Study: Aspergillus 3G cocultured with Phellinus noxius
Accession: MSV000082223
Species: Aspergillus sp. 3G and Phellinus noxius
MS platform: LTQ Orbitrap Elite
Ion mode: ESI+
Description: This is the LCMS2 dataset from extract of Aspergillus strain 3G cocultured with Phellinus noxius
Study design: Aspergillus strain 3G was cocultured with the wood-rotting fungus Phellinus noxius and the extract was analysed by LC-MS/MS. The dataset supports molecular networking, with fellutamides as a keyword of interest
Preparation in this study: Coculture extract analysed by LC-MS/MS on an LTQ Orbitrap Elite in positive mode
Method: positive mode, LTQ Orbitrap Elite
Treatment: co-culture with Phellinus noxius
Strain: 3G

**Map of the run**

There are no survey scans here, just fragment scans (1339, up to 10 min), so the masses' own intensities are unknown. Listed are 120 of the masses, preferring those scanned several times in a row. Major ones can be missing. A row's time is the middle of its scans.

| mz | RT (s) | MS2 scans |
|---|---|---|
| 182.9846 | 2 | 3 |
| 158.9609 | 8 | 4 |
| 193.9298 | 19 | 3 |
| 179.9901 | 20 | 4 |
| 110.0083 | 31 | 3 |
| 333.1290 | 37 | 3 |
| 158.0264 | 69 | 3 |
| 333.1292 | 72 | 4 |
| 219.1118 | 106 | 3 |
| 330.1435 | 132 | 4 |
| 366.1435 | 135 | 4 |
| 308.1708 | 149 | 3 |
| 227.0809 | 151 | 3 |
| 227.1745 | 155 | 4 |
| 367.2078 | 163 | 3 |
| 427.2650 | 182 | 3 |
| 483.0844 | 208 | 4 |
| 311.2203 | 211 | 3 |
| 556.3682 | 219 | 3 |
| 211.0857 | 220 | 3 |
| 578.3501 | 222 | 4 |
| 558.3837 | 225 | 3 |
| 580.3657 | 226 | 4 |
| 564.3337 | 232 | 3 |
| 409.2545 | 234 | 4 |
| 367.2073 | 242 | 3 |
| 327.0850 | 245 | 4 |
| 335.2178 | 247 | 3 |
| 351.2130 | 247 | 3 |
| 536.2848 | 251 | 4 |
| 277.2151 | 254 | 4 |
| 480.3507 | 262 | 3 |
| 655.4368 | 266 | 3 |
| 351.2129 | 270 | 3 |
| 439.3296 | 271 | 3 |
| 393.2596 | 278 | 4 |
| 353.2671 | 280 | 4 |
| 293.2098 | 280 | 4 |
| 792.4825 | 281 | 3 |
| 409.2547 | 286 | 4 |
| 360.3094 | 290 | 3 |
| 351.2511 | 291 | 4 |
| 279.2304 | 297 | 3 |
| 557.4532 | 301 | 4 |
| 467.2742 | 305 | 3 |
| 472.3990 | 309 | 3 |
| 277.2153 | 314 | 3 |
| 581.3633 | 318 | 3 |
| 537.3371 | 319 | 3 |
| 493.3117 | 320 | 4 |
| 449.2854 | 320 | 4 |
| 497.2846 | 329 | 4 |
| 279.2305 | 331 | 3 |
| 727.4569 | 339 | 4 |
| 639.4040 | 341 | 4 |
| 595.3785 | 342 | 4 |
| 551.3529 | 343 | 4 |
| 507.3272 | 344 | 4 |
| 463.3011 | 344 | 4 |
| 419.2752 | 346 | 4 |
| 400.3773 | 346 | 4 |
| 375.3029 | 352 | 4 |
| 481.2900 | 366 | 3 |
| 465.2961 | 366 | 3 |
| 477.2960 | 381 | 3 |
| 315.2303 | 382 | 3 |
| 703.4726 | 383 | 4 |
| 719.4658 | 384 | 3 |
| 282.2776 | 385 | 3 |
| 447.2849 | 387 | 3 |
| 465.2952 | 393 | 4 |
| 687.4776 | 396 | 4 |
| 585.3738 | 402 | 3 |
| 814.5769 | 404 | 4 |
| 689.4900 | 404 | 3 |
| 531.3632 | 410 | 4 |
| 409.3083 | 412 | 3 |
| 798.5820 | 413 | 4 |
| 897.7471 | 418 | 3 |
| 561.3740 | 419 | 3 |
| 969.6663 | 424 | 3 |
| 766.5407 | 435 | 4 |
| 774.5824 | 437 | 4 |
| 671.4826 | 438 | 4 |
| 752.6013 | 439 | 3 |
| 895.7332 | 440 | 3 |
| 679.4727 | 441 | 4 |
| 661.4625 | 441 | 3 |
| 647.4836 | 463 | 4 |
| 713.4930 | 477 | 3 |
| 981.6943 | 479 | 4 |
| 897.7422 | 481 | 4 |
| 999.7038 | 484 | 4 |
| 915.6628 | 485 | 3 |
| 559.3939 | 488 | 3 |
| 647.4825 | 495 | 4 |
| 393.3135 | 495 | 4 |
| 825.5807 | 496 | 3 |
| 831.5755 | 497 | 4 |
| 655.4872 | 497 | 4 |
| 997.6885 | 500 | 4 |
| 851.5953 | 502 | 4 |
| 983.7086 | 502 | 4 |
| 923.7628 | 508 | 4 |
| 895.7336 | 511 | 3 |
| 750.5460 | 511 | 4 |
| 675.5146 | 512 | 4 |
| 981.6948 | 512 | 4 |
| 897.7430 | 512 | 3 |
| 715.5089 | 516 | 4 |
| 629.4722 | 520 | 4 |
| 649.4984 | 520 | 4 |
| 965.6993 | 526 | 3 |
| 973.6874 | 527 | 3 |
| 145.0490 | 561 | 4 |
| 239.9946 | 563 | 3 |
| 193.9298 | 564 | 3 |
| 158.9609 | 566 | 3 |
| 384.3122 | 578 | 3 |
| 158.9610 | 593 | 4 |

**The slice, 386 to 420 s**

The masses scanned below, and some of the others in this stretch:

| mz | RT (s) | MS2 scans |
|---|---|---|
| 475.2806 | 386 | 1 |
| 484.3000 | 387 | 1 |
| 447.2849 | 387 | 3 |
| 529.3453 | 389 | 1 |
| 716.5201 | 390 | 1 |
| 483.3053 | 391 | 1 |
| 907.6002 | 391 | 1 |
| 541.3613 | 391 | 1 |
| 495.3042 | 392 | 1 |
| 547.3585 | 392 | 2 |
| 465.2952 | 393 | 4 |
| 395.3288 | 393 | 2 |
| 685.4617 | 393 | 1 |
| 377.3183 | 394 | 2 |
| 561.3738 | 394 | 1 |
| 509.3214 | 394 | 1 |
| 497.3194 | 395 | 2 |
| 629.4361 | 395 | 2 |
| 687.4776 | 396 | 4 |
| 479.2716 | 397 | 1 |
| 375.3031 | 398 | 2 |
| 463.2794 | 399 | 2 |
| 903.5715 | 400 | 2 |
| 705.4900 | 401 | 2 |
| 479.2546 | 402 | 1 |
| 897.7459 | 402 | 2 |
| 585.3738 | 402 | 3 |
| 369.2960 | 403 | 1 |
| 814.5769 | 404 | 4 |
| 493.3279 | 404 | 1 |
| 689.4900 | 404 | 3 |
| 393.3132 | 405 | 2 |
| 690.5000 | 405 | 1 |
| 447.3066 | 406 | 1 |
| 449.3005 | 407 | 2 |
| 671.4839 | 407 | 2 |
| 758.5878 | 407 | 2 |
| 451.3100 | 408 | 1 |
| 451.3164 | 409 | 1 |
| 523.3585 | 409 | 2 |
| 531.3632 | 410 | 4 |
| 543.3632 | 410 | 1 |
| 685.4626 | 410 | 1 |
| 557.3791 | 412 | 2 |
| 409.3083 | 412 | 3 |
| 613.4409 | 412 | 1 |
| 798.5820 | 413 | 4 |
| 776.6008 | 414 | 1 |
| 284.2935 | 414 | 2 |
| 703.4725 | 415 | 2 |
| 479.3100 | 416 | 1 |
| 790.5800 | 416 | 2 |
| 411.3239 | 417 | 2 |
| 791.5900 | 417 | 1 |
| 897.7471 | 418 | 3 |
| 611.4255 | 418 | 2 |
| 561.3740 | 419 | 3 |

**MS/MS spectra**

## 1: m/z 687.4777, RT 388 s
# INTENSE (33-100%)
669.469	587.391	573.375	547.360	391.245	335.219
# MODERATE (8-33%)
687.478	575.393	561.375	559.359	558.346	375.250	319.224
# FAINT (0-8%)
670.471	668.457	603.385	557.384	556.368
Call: Neutral losses: H2O to 669.469. Tentative formulas, best first: C39H68NaO8+, score 0.72. Top candidate: [M+Na]+ of C39H68O8. Assuming C39H68NaO8+: fragments: 669.469 C39H66NaO7+, 603.385 C33H56NaO8+, 587.391 C33H56NaO7+, 575.393 C34H55O7+, 573.375 C32H54NaO7+, 561.375 C31H54NaO7+, 559.359 C31H52NaO7+, 547.360 C30H52NaO7+, 391.245 C21H36NaO5+, 375.250 C21H36NaO4+, 335.219 C18H32NaO4+, 319.224 C18H32NaO3+. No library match.

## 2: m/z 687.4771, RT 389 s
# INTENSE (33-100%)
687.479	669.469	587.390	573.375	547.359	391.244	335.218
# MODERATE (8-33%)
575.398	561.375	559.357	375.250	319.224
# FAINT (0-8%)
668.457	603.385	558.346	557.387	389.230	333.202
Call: Neutral losses: H2O to 669.469. Tentative formulas, best first: C39H68NaO8+, score 0.63. Top candidate: [M+Na]+ of C39H68O8. Assuming C39H68NaO8+: peaks explained: 669.469 C39H66NaO7+, 603.385 C33H56NaO8+, 587.390 C33H56NaO7+, 573.375 C32H54NaO7+, 561.375 C31H54NaO7+, 547.359 C30H52NaO7+, 391.244 C21H36NaO5+, 375.250 C21H36NaO4+, 335.218 C18H32NaO4+, 333.202 C18H30NaO4+, 319.224 C18H32NaO3+. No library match.

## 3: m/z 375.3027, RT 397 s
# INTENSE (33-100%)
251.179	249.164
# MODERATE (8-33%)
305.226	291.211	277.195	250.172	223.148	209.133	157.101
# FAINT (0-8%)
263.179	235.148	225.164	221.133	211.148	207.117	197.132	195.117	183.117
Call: Ion formula C28H39+; adduct and structure open. Estimated probability 0.98.
Peak formulas, by exact mass: 157.101 C12H13+; 195.117 C15H15+; 197.132 C15H17+; 209.133 C16H17+; 211.148 C16H19+; 221.133 C17H17+; 223.148 C17H19+; 235.148 C18H19+; 249.164 C19H21+; 250.172 C19H22+•; 251.179 C19H23+; 263.179 C20H23+; 277.195 C21H25+ (loss of C7H14); 291.211 C22H27+ (loss of C6H12); 305.226 C23H29+ (loss of C5H10)

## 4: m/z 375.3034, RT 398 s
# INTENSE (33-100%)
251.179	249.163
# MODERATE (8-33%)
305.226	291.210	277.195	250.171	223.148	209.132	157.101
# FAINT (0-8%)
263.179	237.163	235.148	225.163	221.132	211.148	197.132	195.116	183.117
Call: Ion formula C28H39+; adduct and structure open. This scan alone may not settle the call. Estimated probability 0.96.
Peak formulas, by exact mass: 157.101 C12H13+; 195.116 C15H15+; 197.132 C15H17+; 209.132 C16H17+; 211.148 C16H19+; 221.132 C17H17+; 223.148 C17H19+; 225.163 C17H21+; 235.148 C18H19+; 249.163 C19H21+; 250.171 C19H22+•; 251.179 C19H23+; 263.179 C20H23+; 277.195 C21H25+ (loss of C7H14); 291.210 C22H27+ (loss of C6H12); 305.226 C23H29+ (loss of C5H10)

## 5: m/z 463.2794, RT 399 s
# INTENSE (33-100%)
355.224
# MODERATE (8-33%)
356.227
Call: C28H40NaO4+; most likely C28H40O4 as [M+Na]+. No structure assigned. Estimated probability 0.76.
Chance of each structure for C28H40O4 [M+Na]+: Jiangxienone, CC(C)C(C)C=CC(C)C1CCC2C(=CC(=O)OC3(C)CCC=CC3=O)C(=O)CCC21C: 0.48; something else: 0.52
Peak formulas, by exact mass: 355.224 C21H32NaO3+

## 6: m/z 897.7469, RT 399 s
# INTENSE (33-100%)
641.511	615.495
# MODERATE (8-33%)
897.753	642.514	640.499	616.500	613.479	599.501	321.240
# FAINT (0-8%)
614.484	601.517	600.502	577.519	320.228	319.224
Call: Ion formula probably C55H102NaO7+.
Peak formulas, by exact mass: 319.224 C18H32NaO3+; 321.240 C18H34NaO3+; 577.519 C37H69O4+; 613.479 C37H66NaO5+; 641.511 C39H70NaO5+; 897.753 C55H102NaO7+ precursor

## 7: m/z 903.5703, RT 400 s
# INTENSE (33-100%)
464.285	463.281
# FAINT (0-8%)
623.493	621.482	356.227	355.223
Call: Comes out with scan 5, and the two masses fit one molecule, C28H40O4, as [M+Na]+ there and [2M+Na]+ here. That would make the ion C56H80NaO8+.
Peak formulas, by exact mass: 463.281 C28H40NaO4+

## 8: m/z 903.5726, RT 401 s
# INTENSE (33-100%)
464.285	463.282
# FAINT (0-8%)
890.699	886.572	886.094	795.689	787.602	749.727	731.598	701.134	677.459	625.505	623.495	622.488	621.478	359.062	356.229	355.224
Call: Appears at about the same time as scan 5, and together they fit one molecule, C28H40O4, as [M+Na]+ there and [2M+Na]+ here. That would make the ion C56H80NaO8+.
Peak formulas, by exact mass: 355.224 C21H32NaO3+; 463.282 C28H40NaO4+

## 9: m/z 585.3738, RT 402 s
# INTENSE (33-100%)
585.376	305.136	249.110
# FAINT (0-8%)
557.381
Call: Tentative formulas, best first: C33H54NaO7+, score 0.47. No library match.

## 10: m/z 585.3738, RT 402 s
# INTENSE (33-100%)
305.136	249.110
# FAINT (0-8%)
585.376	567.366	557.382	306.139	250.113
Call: Tentative formulas, best first: C33H54NaO7+, score 0.64. Top candidate: [M+Na]+ of C33H54O7. Assuming C33H54NaO7+: assigned product ions: 305.136 C15H22NaO5+, 249.110 C12H18NaO4+. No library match.

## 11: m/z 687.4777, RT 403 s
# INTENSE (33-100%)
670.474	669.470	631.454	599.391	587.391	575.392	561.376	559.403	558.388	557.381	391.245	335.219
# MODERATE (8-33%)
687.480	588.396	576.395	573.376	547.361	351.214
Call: Neutral losses: H2O to 669.470. Formula: undetermined. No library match.

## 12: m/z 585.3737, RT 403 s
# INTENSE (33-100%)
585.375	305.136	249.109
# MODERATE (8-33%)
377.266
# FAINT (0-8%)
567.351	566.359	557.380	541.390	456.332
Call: Tentative formulas, best first: C33H54NaO7+, score 0.55. Top candidate: [M+Na]+ of C33H54O7. Assuming C33H54NaO7+: fragments: 557.380 C32H54NaO6+, 377.266 C21H38NaO4+, 305.136 C15H22NaO5+, 249.109 C12H18NaO4+. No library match.

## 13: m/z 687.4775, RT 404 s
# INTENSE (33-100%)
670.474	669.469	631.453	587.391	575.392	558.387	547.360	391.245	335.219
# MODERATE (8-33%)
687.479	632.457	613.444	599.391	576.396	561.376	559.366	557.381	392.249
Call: Neutral losses: H2O to 669.469. Formula: undetermined. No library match.

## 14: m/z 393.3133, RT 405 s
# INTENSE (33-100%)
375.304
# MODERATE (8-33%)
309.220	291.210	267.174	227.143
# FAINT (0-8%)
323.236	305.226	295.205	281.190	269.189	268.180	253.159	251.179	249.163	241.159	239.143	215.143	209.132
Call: Ion formula probably C28H41O+. Estimated probability 0.63.
Peak formulas, by exact mass: 215.143 C15H19O+; 227.143 C16H19O+; 239.143 C17H19O+; 249.163 C19H21+; 267.174 C19H23O+; 291.210 C22H27+; 295.205 C21H27O+ (loss of C7H14); 305.226 C23H29+ (loss of C5H12O); 309.220 C22H29O+ (loss of C6H12); 323.236 C23H31O+ (loss of C5H10); 375.304 C28H39+ (loss of H2O)

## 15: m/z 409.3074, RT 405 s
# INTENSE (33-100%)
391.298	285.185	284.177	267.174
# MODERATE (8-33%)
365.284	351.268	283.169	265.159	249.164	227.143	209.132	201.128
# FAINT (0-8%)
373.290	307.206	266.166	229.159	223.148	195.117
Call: Ion formula probably C28H41O2+. This scan alone may not settle the call. Estimated probability 0.77.
Peak formulas, by exact mass: 201.128 C14H17O+; 209.132 C16H17+; 223.148 C17H19+; 227.143 C16H19O+; 229.159 C16H21O+; 249.164 C19H21+; 265.159 C19H21O+; 267.174 C19H23O+; 283.169 C19H23O2+; 284.177 C19H24O2+•; 285.185 C19H25O2+; 307.206 C22H27O+; 351.268 C25H35O+ (loss of C3H6O); 365.284 C26H37O+ (loss of C2H4O); 391.298 C28H39O+ (loss of H2O)

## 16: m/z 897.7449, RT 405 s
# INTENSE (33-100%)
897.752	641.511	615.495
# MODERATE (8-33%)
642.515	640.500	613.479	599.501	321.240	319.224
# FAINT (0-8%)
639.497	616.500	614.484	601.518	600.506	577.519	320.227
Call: Ion formula probably C55H102NaO7+.
Peak formulas, by exact mass: 319.224 C18H32NaO3+; 321.240 C18H34NaO3+; 577.519 C37H69O4+; 613.479 C37H66NaO5+; 641.511 C39H70NaO5+; 897.752 C55H102NaO7+ precursor

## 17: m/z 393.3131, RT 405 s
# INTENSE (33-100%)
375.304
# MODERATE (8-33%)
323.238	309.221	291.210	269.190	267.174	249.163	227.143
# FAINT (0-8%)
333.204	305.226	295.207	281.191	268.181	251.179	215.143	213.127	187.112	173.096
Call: Ion formula probably C28H41O+. Estimated probability 0.63.
Peak formulas, by exact mass: 173.096 C12H13O+; 187.112 C13H15O+; 213.127 C15H17O+; 215.143 C15H19O+; 227.143 C16H19O+; 249.163 C19H21+; 251.179 C19H23+; 267.174 C19H23O+; 269.190 C19H25O+; 291.210 C22H27+; 305.226 C23H29+ (loss of C5H12O); 309.221 C22H29O+ (loss of C6H12); 375.304 C28H39+ (loss of H2O)

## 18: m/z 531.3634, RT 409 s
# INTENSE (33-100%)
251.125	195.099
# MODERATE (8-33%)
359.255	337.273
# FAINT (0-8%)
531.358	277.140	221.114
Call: Ion formula probably C30H52NaO6+.
Peak formulas, by exact mass: 195.099 C9H16NaO3+; 251.125 C12H20NaO4+; 277.140 C14H22NaO4+; 337.273 C21H37O3+; 359.255 C21H36NaO3+

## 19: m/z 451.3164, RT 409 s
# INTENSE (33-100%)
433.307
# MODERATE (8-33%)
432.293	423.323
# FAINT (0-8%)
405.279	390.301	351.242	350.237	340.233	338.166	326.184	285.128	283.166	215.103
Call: Neutral losses: H2O to 433.307, CO to 423.323. Tentative formulas, best first: C23H48O6P+, score 0.86. Top candidate: [M+H]+ of C23H47O6P. Assuming C23H48O6P+: fragments: 433.307 C23H46O5P+, 423.323 C22H48O5P+, 283.166 C12H28O5P+. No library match.

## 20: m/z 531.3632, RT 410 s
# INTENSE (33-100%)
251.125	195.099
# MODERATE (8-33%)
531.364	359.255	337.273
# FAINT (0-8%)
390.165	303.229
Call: Ion formula probably C30H52NaO6+.
Peak formulas, by exact mass: 195.099 C9H16NaO3+; 251.125 C12H20NaO4+; 337.273 C21H37O3+; 359.255 C21H36NaO3+; 531.364 C30H52NaO6+ precursor

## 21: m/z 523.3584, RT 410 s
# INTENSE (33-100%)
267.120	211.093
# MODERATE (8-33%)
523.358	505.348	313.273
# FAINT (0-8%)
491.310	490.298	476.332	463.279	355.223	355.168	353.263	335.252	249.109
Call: Formula: undetermined. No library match.

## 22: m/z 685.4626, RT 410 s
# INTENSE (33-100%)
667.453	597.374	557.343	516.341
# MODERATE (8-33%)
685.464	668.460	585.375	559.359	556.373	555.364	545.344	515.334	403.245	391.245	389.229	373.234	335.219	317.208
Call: Neutral losses: H2O to 667.453. Tentative formulas, best first: C39H66NaO8+, score 0.47. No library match.

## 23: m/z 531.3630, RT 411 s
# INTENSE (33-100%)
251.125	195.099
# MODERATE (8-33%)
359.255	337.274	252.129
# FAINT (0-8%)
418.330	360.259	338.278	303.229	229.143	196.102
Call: Ion formula probably C30H52NaO6+.
Peak formulas, by exact mass: 195.099 C9H16NaO3+; 251.125 C12H20NaO4+; 303.229 C18H32NaO2+; 337.274 C21H37O3+; 359.255 C21H36NaO3+

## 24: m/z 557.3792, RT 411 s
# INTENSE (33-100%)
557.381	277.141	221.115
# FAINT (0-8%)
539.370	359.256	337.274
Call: C32H54NaO6+; most likely C32H54O6 as [M+Na]+. No structure assigned. Estimated probability 0.73.
Peak formulas, by exact mass: 221.115 C11H18NaO3+; 277.141 C14H22NaO4+; 337.274 C21H37O3+; 359.256 C21H36NaO3+; 557.381 C32H54NaO6+ precursor

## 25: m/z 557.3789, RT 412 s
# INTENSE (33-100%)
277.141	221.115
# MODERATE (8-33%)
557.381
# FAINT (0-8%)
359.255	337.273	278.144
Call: C32H54NaO6+; most likely C32H54O6 as [M+Na]+. No structure assigned. Estimated probability 0.73.
Peak formulas, by exact mass: 221.115 C11H18NaO3+; 277.141 C14H22NaO4+; 337.273 C21H37O3+; 359.255 C21H36NaO3+; 557.381 C32H54NaO6+ precursor

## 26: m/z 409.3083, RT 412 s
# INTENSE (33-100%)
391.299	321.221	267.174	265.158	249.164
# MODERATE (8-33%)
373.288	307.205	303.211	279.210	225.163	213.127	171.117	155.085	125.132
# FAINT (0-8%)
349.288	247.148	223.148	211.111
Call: Ion formula C28H41O2+; adduct and structure open. Estimated probability 0.91.
Peak formulas, by exact mass: 125.132 C9H17+; 155.085 C12H11+; 171.117 C13H15+; 211.111 C15H15O+; 213.127 C15H17O+; 223.148 C17H19+; 225.163 C17H21+; 249.164 C19H21+; 265.158 C19H21O+; 267.174 C19H23O+; 279.210 C21H27+; 307.205 C22H27O+; 321.221 C23H29O+ (loss of C5H12O); 349.288 C26H37+ (loss of C2H4O2); 373.288 C28H37+ (loss of 2 H2O); 391.299 C28H39O+ (loss of H2O)

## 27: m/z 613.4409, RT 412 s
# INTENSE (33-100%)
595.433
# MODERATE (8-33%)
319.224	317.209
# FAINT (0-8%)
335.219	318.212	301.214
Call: C36H62NaO6+; most likely C36H62O6 as [M+Na]+. No structure assigned. Estimated probability 0.79.
Chance of each structure for C36H62O6 [M+Na]+: CCCCCC1OC1CC=CCCCCCCCC(=O)OOC(=O)CCCCCCCC=CCC1OC1CCCCC (in silico): 0.12; something else: 0.88
Peak formulas, by exact mass: 317.209 C18H30NaO3+; 319.224 C18H32NaO3+; 335.219 C18H32NaO4+; 595.433 C36H60NaO5+ (loss of H2O)

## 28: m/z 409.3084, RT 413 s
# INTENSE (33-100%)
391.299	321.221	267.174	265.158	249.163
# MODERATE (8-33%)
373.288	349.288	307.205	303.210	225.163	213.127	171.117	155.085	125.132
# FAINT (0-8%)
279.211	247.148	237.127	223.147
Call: Ion formula C28H41O2+; adduct and structure open. Estimated probability 0.91.
Peak formulas, by exact mass: 125.132 C9H17+; 155.085 C12H11+; 171.117 C13H15+; 213.127 C15H17O+; 223.147 C17H19+; 225.163 C17H21+; 237.127 C17H17O+; 249.163 C19H21+; 265.158 C19H21O+; 267.174 C19H23O+; 279.211 C21H27+; 307.205 C22H27O+; 321.221 C23H29O+ (loss of C5H12O); 349.288 C26H37+ (loss of C2H4O2); 373.288 C28H37+ (loss of 2 H2O); 391.299 C28H39O+ (loss of H2O)

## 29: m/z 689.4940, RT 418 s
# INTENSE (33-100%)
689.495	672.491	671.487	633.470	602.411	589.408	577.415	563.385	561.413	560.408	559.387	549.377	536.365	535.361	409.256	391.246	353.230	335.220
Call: Neutral losses: H2O to 671.487. Tentative formulas, best first: C40H66N4NaO4+, score 0.11. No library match.

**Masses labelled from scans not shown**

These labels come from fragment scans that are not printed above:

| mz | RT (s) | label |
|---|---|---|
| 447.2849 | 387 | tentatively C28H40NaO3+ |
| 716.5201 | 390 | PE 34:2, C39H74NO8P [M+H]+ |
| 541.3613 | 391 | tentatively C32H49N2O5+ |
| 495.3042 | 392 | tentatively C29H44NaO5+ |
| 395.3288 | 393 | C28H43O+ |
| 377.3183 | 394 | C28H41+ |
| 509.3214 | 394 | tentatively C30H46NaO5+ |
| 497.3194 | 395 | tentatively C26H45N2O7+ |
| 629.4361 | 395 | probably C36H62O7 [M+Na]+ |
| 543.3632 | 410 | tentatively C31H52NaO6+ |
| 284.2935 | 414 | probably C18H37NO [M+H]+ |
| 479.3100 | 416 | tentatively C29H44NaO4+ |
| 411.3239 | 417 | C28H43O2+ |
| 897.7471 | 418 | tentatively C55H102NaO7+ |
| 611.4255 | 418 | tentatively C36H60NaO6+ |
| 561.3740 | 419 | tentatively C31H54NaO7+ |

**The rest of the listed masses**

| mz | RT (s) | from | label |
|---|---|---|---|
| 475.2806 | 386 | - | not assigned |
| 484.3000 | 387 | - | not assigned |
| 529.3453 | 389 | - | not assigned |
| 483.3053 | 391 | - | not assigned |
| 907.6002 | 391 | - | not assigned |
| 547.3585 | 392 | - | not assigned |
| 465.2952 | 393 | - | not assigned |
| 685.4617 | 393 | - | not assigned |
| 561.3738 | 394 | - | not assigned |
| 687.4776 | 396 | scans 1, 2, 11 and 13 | not assigned |
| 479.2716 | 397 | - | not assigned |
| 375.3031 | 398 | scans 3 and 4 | C28H39+ |
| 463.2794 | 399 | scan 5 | probably C28H40O4 [M+Na]+ |
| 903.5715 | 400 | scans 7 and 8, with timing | probably [2M+Na]+ of the molecule that gives 463.2794 (C28H40O4) |
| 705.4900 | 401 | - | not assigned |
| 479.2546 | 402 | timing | probably [M+K]+ of the molecule that gives 463.2794 (C28H40O4) |
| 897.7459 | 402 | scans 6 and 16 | tentatively C55H102NaO7+ |
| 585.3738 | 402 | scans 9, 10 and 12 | not assigned |
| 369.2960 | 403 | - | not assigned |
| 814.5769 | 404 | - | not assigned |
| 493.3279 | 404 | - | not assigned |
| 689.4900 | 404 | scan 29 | not assigned |
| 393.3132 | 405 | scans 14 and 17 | tentatively C28H41O+ |
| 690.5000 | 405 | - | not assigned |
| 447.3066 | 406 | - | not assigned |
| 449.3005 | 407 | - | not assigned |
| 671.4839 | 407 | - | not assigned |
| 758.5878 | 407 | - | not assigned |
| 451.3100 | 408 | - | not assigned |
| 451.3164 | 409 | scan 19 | not assigned |
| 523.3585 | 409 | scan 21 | not assigned |
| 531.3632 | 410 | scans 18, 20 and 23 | tentatively C30H52NaO6+ |
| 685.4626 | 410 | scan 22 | not assigned |
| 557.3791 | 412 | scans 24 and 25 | probably C32H54O6 [M+Na]+ |
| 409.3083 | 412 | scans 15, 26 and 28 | tentatively C28H41O2+ |
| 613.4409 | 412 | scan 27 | probably C36H62O6 [M+Na]+ |
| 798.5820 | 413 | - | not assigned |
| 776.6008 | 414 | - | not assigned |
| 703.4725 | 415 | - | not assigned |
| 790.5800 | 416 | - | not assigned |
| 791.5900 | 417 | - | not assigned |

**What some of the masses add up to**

- At 399 s, 3 masses probably come from one molecule, C28H40O4: 463.2794 [M+Na]+, 479.2546 [M+K]+ and 903.5715 [2M+Na]+.